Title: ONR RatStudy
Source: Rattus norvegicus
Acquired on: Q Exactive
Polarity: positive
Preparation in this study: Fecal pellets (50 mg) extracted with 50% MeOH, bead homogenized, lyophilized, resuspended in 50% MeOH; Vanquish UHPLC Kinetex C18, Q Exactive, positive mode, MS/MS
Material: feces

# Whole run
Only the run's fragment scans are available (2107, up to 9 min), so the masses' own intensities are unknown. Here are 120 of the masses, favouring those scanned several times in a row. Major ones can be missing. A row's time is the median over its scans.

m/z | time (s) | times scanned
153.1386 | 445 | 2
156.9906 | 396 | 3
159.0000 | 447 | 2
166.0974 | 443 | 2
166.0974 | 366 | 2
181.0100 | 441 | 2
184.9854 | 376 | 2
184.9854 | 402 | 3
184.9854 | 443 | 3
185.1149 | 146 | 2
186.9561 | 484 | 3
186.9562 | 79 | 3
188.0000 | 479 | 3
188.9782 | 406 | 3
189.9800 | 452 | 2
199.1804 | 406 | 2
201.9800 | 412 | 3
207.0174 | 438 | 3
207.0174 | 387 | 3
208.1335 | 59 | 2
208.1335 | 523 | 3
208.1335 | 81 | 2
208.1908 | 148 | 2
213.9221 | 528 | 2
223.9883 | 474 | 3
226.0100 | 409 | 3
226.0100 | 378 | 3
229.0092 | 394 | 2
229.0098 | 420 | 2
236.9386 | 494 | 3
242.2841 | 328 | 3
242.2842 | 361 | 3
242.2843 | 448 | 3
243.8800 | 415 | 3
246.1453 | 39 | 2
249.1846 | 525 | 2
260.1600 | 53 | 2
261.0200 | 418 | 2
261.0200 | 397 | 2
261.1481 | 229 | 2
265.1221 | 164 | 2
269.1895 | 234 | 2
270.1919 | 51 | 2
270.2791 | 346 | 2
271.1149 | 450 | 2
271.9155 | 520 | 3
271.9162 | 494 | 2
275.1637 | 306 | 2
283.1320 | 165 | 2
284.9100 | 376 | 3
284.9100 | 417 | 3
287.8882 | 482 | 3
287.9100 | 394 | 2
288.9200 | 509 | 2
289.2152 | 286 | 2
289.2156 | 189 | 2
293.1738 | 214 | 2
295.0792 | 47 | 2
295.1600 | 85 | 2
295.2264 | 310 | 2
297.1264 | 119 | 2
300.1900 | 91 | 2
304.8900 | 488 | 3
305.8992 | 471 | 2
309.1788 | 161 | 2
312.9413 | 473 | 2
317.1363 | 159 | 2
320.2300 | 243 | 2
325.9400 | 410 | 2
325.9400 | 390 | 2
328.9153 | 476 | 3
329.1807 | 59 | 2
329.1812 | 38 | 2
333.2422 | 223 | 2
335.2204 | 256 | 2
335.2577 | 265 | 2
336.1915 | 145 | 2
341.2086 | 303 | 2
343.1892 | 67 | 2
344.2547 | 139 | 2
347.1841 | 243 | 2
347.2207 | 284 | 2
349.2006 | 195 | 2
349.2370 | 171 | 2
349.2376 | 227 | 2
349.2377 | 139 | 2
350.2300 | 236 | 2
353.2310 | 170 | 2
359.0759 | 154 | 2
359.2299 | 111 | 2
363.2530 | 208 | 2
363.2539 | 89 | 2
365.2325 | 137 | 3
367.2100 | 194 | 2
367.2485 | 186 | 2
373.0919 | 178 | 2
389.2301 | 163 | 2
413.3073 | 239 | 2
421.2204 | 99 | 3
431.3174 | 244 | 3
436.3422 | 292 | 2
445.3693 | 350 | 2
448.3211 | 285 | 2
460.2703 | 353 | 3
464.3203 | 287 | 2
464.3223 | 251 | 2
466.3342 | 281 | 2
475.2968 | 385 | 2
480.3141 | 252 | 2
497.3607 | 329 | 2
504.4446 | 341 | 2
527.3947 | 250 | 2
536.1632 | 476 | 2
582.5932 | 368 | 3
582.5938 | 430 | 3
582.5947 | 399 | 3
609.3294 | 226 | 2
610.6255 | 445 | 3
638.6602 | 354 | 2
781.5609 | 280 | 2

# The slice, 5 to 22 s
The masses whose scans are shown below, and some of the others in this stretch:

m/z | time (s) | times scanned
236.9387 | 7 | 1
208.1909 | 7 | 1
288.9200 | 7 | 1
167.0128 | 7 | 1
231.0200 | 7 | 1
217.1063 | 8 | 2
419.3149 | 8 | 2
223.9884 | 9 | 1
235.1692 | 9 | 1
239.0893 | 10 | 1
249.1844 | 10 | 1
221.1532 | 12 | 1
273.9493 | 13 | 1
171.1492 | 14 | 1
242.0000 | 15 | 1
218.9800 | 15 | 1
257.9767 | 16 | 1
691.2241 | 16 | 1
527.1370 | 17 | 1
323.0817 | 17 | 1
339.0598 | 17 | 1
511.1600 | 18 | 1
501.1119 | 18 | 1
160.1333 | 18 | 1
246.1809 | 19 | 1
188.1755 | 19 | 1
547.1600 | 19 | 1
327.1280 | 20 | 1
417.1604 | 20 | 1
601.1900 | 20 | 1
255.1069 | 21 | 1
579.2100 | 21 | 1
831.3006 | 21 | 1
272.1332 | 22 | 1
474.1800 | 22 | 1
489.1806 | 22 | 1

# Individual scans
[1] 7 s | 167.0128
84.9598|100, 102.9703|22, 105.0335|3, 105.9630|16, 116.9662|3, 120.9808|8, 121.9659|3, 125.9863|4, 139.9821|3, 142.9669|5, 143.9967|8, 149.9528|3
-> Likely inorganic or metal-containing ion.

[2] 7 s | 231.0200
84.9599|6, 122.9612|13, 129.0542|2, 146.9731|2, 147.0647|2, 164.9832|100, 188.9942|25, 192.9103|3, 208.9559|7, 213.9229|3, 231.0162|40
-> Likely inorganic or metal-containing ion.

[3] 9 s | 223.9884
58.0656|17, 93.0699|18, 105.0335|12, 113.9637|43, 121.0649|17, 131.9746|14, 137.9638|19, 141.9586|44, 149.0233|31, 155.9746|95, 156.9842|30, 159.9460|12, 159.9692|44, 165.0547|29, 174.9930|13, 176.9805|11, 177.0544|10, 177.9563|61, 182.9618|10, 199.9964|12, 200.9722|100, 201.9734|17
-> Likely inorganic or metal-containing ion.

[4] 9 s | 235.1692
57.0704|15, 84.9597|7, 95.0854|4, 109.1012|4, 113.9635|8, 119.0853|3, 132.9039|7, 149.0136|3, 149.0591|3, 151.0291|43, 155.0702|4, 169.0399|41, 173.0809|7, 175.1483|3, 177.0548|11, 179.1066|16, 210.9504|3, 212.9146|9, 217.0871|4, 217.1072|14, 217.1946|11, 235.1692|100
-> Likely formula C15H22O2 ([M+H]+, ion C15H23O2+).

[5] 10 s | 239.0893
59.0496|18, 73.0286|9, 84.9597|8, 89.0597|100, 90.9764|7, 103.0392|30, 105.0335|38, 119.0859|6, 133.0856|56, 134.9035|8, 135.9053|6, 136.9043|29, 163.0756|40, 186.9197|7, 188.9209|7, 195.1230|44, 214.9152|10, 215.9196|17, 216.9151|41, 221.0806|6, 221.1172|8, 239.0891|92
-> [M+Na]+ of C10H16O5; best candidate, uncertain: Lactone G (AA-DEG), O=C1CCCCC(=O)OCCOCCO1. Another ion of the same compound would help confirm this.
Assigned peaks: 59.0496 C3H7O+ (C7H9NaO4 lost); 73.0286 C3H5O2+ (C7H11NaO3 lost); 89.0597 C4H9O2+ (C6H7NaO3 lost); 103.0392 C4H7O3+ (C6H9NaO2 lost); 105.0335 C7H5O+; 119.0859 C9H11+; 133.0856 C6H13O3+ (C4H3NaO2 lost); 163.0756 C10H11O2+; 239.0891 C10H16NaO5+ (precursor)

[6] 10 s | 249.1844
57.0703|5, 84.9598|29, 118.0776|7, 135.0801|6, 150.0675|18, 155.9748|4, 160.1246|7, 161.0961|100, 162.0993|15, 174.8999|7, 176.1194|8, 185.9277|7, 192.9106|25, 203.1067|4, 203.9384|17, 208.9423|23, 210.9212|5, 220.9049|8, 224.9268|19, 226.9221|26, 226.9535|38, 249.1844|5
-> Likely formula C16H24O2 ([M+H]+, ion C16H25O2+). Much of the strong signal is not assigned to this ion.

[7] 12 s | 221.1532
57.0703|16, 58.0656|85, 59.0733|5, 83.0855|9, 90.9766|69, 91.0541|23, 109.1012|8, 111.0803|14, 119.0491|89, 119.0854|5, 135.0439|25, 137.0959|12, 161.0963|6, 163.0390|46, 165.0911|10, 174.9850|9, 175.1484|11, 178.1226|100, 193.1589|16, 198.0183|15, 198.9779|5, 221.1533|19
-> Likely formula C14H20O2 ([M+H]+, ion C14H21O2+). Much of the strong signal is not assigned to this ion.

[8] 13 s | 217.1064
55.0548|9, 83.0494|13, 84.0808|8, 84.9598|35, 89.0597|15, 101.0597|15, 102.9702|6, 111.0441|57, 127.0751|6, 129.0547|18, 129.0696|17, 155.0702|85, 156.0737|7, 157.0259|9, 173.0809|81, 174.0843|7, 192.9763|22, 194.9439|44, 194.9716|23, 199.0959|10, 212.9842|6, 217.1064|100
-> Tentatively Lactone G (AA-DEG), O=C1CCCCC(=O)OCCOCCO1 or a related isomer (C10H16O5, [M+H]+).
Structure candidates for C10H16O5 [M+H]+, most likely first: Lactone G (AA-DEG), O=C1CCCCC(=O)OCCOCCO1: 30%; other: 70%
Assigned peaks: 55.0548 C4H7+ (C6H10O5 lost); 83.0494 C5H7O+ (C5H10O4 lost); 89.0597 C4H9O2+ (C6H8O3 lost); 101.0597 C5H9O2+ (C5H8O3 lost); 111.0441 C6H7O2+ (C4H10O3 lost); 127.0751 C7H11O2+ (C3H6O3 lost); 129.0547 C6H9O3+ (C4H8O2 lost); 155.0702 C8H11O3+ (C2H6O2 lost); 173.0809 C8H13O4+ (C2H4O lost); 199.0959 C10H15O4+ (H2O lost); 217.1064 C10H17O5+ (precursor)

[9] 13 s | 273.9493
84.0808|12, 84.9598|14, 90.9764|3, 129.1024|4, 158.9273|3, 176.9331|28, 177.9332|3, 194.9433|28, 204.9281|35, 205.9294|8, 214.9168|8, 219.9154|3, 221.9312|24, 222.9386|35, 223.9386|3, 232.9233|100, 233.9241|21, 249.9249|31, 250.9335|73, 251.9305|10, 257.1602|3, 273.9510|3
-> Likely inorganic or metal-containing ion.

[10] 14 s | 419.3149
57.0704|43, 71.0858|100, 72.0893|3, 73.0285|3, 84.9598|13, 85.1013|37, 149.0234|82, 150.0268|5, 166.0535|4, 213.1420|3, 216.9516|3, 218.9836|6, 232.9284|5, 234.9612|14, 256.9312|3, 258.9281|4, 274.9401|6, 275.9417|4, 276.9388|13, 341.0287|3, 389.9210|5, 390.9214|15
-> Likely formula C26H42O4 ([M+H]+, ion C26H43O4+). Likely class: Benzene and substituted derivatives. A better scan would help confirm this.
Structure candidates for C26H42O4 [M+H]+, most likely first: Maxacalcitol, C=C1C(=CC=C2CCCC3(C)C2CCC3C(C)OCCC(C)(C)O)CC(O)CC1O: 21%; Diisononyl phthalate, CC(C)CCCCCCOC(=O)c1ccccc1C(=O)OCCCCCCC(C)C: 7%; Octyl decyl phthalate, CCCCCCCCCCOC(=O)c1ccccc1C(=O)OCCCCCCCC: 7%; other: 65%
Assigned peaks: 57.0704 C4H9+; 71.0858 C5H11+; 85.1013 C6H13+; 149.0234 C8H5O3+

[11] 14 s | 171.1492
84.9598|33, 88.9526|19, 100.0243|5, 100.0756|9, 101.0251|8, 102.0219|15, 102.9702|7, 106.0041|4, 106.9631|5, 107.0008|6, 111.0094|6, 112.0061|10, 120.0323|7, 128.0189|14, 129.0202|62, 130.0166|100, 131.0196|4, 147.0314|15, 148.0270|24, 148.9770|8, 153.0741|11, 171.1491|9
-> Best ion formula, uncertain: C9H19N2O+. A better scan would help confirm this. Much of the strong signal is not assigned to this ion.

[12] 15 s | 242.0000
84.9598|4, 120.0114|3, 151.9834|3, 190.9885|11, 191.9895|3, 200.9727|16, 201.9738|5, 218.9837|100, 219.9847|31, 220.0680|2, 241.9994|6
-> Likely inorganic or metal-containing ion.

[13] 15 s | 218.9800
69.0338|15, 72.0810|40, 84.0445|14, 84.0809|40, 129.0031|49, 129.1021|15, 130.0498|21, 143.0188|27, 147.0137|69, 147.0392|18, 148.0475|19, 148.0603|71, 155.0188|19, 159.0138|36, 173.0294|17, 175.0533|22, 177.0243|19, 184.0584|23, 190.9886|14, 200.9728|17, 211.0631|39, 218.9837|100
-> Likely inorganic or metal-containing ion. A better scan would help confirm this.

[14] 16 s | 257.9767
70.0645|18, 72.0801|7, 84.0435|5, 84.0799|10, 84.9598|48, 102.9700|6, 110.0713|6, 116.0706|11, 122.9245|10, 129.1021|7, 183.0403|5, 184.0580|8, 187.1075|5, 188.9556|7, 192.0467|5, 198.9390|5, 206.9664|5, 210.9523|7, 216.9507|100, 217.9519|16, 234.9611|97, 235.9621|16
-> Likely inorganic or metal-containing ion.

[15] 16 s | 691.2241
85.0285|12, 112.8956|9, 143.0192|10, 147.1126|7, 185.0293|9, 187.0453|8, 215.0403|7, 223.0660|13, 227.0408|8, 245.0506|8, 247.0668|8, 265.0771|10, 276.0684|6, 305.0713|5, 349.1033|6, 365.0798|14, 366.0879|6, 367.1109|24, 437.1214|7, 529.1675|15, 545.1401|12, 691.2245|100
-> Likely formula C24H44O21 ([M+Na]+, ion C24H44NaO21+). A better scan would help confirm this.
Structure candidates for C24H44O21 [M+Na]+, most likely first: OCC(O)C(O)C(OC1(CO)OC(COC2OC(CO)C(O)C(O)C2O)C(O)C1O)C(O)COC1OC(CO)C(O)C(O)C1O: 4%; OCC(O)C(OC1(CO)OC(COC2OC(CO)C(O)C(O)C2O)C(O)C1O)C(O)C(O)COC1OC(CO)C(O)C(O)C1O: 3%; OCC(O)C(O)C(O)C(O)COC1OC(C(CO)OC2OC(C(CO)OC3OC(C(O)CO)C(O)C3O)C(O)C2O)C(O)C1O: 3%; other: 90%
Assigned peaks: 85.0285 C4H5O2+; 185.0293 C4H9O8+; 187.0453 C4H11O8+; 215.0403 C5H11O9+; 227.0408 C6H11O9+; 245.0506 C6H13O10+; 247.0668 C6H15O10+; 305.0713 C8H17O12+; 367.1109 C10H23O14+; 691.2245 C24H44NaO21+ (precursor)

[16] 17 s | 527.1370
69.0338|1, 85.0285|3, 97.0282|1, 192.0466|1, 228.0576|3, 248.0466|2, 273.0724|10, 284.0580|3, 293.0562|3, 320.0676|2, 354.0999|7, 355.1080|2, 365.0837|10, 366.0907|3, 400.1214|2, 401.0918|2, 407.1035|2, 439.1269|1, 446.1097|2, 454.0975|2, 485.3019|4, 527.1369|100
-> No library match. Formula: undetermined. Precursor loses C6H10O5 to 365.0837. Low-mass fragments fit 85.0285 C4H5O2+.

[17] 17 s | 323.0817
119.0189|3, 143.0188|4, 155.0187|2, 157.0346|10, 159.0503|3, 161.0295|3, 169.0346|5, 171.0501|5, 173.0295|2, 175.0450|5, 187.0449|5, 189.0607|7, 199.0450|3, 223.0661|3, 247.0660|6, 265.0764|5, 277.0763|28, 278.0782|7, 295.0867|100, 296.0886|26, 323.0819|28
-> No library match. Candidate ion formulas, none certain: C9H15N4O9+ 0.12. Precursor loses CO to 295.0867, CH2O2 to 277.0763.

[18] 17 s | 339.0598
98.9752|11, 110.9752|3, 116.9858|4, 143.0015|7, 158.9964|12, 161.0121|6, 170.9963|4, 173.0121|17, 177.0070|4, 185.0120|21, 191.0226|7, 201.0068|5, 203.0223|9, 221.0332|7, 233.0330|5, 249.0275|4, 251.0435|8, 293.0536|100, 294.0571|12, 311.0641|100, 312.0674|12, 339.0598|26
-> Likely metal adduct ion.

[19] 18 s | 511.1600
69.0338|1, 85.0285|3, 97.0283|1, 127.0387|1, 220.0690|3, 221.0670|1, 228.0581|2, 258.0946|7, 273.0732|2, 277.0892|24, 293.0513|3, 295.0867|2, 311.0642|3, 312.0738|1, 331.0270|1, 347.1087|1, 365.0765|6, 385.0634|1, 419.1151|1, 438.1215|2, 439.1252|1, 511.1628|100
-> Best ion formula, uncertain: C18H32NaO15+.
Assigned peaks: 69.0338 C4H5O+; 85.0285 C4H5O2+; 97.0283 C5H5O2+; 127.0387 C6H7O3+; 221.0670 C8H13O7+; 277.0892 C9H18NaO8+; 293.0513 C10H13O10+; 385.0634 C12H17O14+; 419.1151 C15H24NaO12+ (C3H8O3 lost); 511.1628 C18H32NaO15+ (precursor)

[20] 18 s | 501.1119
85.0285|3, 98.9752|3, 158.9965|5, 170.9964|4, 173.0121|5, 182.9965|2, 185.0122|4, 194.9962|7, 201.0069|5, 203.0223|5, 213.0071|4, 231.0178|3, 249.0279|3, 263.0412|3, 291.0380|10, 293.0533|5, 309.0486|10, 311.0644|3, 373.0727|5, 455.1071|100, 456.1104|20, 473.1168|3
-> Likely metal adduct ion.

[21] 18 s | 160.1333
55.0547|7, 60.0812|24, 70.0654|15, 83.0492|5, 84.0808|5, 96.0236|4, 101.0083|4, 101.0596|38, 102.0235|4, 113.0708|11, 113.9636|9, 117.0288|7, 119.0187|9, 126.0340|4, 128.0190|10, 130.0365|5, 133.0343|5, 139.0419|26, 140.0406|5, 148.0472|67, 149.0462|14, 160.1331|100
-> Best ion formula, uncertain: C8H18NO2+. A better scan would help confirm this.

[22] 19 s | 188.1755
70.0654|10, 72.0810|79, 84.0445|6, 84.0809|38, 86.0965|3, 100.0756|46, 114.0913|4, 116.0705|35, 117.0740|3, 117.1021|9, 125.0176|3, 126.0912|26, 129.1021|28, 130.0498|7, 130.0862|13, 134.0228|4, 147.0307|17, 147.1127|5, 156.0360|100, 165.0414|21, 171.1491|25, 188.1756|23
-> [M+H]+ of C9H21N3O; best candidate, uncertain: N1-Acetylspermidine, CC(=O)NCCCNCCCCN. Likely class: Carboximidic acids and derivatives.
Structure candidates for C9H21N3O [M+H]+, most likely first: N1-Acetylspermidine, CC(=O)NCCCNCCCCN: 57%; N8-Acetylspermidine, CC(=O)NCCCCNCCCN: 5%; other: 38%
Assigned peaks: 70.0654 C4H8N+ (C5H14N2O lost); 72.0810 C4H10N+ (C5H12N2O lost); 84.0445 C4H6NO+; 84.0809 C5H10N+ (C4H12N2O lost); 100.0756 C5H10NO+ (C4H12N2 lost); 117.1021 C5H13N2O+ (C4H9N lost); 129.1021 C6H13N2O+ (C3H9N lost); 171.1491 C9H19N2O+ (NH3 lost); 188.1756 C9H22N3O+ (precursor)

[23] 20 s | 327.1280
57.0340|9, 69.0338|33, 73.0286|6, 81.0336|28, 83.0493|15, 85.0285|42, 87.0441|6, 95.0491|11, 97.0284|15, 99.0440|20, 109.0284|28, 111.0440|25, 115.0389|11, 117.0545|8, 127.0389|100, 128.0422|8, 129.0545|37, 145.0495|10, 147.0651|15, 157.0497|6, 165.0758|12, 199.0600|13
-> Ion formula C12H23O10+; adduct and structure open. Likely class: Fatty Acyls.
Structure candidates for C12H24O11 [M+H-H2O]+, most likely first: maltitol, OCC(O)C(O)C(OC1OC(CO)C(O)C(O)C1O)C(O)CO: 28%; alpha-Galf-(1->2)-Gal-OH, OCC(O)C(O)C(O)C(CO)OC1OC(C(O)CO)C(O)C1O: 3%; other: 69%
Assigned peaks: 57.0340 C3H5O+; 69.0338 C4H5O+; 73.0286 C3H5O2+; 81.0336 C5H5O+; 83.0493 C5H7O+; 85.0285 C4H5O2+; 87.0441 C4H7O2+; 95.0491 C6H7O+; 97.0284 C5H5O2+; 99.0440 C5H7O2+; 109.0284 C6H5O2+; 111.0440 C6H7O2+; 115.0389 C5H7O3+; 117.0545 C5H9O3+; 127.0389 C6H7O3+; 129.0545 C6H9O3+ (C6H14O7 lost); 145.0495 C6H9O4+ (C6H14O6 lost); 147.0651 C6H11O4+ (C6H12O6 lost); 157.0497 C7H9O4+; 165.0758 C6H13O5+ (C6H10O5 lost); 199.0600 C9H11O5+

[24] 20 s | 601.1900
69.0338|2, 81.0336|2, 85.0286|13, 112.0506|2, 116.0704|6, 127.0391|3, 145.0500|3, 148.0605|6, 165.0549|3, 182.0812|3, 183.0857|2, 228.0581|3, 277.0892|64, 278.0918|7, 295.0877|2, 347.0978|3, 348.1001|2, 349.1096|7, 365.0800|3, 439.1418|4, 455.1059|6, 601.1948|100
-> Best ion formula, uncertain: C21H38NaO18+. A better scan would help confirm this.
Assigned peaks: 85.0286 C4H5O2+; 127.0391 C6H7O3+; 145.0500 C6H9O4+; 277.0892 C9H18NaO8+; 349.1096 C12H22NaO10+; 439.1418 C15H28NaO13+ (C6H10O5 lost); 601.1948 C21H38NaO18+ (precursor)

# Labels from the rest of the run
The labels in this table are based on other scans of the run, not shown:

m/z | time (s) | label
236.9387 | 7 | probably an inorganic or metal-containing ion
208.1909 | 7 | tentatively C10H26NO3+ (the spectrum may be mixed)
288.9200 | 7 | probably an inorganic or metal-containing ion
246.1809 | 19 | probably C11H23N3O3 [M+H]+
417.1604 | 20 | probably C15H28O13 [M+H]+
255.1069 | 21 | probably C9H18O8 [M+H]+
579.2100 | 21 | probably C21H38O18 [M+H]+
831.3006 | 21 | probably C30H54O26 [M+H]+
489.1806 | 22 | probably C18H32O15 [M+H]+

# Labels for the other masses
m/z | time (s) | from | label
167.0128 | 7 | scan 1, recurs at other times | probably an inorganic or metal-containing ion (perhaps background, or a peak's tail)
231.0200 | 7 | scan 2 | probably an inorganic or metal-containing ion
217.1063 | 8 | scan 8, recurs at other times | tentatively Lactone G (AA-DEG) or an isomer, C10H16O5 [M+H]+, usually a lab contaminant (perhaps background, or a peak's tail)
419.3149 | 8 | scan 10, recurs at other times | probably C26H42O4 [M+H]+ (perhaps background, or a peak's tail)
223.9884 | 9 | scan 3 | probably an inorganic or metal-containing ion
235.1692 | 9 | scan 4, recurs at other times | probably C15H22O2 [M+H]+ (perhaps background, or a peak's tail)
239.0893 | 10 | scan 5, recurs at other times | tentatively Lactone G (AA-DEG), C10H16O5 [M+Na]+, usually a lab contaminant (perhaps background, or a peak's tail)
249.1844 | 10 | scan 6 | probably C16H24O2 [M+H]+ (the spectrum may be mixed)
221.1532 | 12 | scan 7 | probably C14H20O2 [M+H]+ (the spectrum may be mixed)
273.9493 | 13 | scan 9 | probably an inorganic or metal-containing ion
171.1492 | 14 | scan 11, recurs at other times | tentatively C9H19N2O+ (the spectrum may be mixed) (perhaps background, or a peak's tail)
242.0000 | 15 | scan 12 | probably an inorganic or metal-containing ion
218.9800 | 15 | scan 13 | probably an inorganic or metal-containing ion
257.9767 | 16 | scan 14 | probably an inorganic or metal-containing ion
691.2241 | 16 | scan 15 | probably C24H44O21 [M+Na]+
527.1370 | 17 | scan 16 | unlabelled
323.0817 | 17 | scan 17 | unlabelled
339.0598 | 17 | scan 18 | probably a metal adduct ion
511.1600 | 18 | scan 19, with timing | probably [M+Na]+ of the molecule that gives 489.1806 (C18H32O15)
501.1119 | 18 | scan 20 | probably a metal adduct ion
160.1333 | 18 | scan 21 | tentatively C8H18NO2+
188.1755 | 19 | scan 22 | tentatively N1-Acetylspermidine, C9H21N3O [M+H]+
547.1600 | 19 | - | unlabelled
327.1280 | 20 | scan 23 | C12H23O10+
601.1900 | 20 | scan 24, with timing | probably [M+Na]+ of the molecule that gives 579.2100 (C21H38O18)
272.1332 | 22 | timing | probably [M+NH4]+ of the molecule that gives 255.1069 (C9H18O8)
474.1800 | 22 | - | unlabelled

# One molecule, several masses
- At 21 s, 2 masses probably come from one molecule, C9H18O8: 255.1069 [M+H]+ and 272.1332 [M+NH4]+.
- At 21 s, 2 masses probably come from one molecule, C21H38O18: 579.2100 [M+H]+ and 601.1900 [M+Na]+.
- At 22 s, 2 masses probably come from one molecule, C18H32O15: 489.1806 [M+H]+ and 511.1600 [M+Na]+.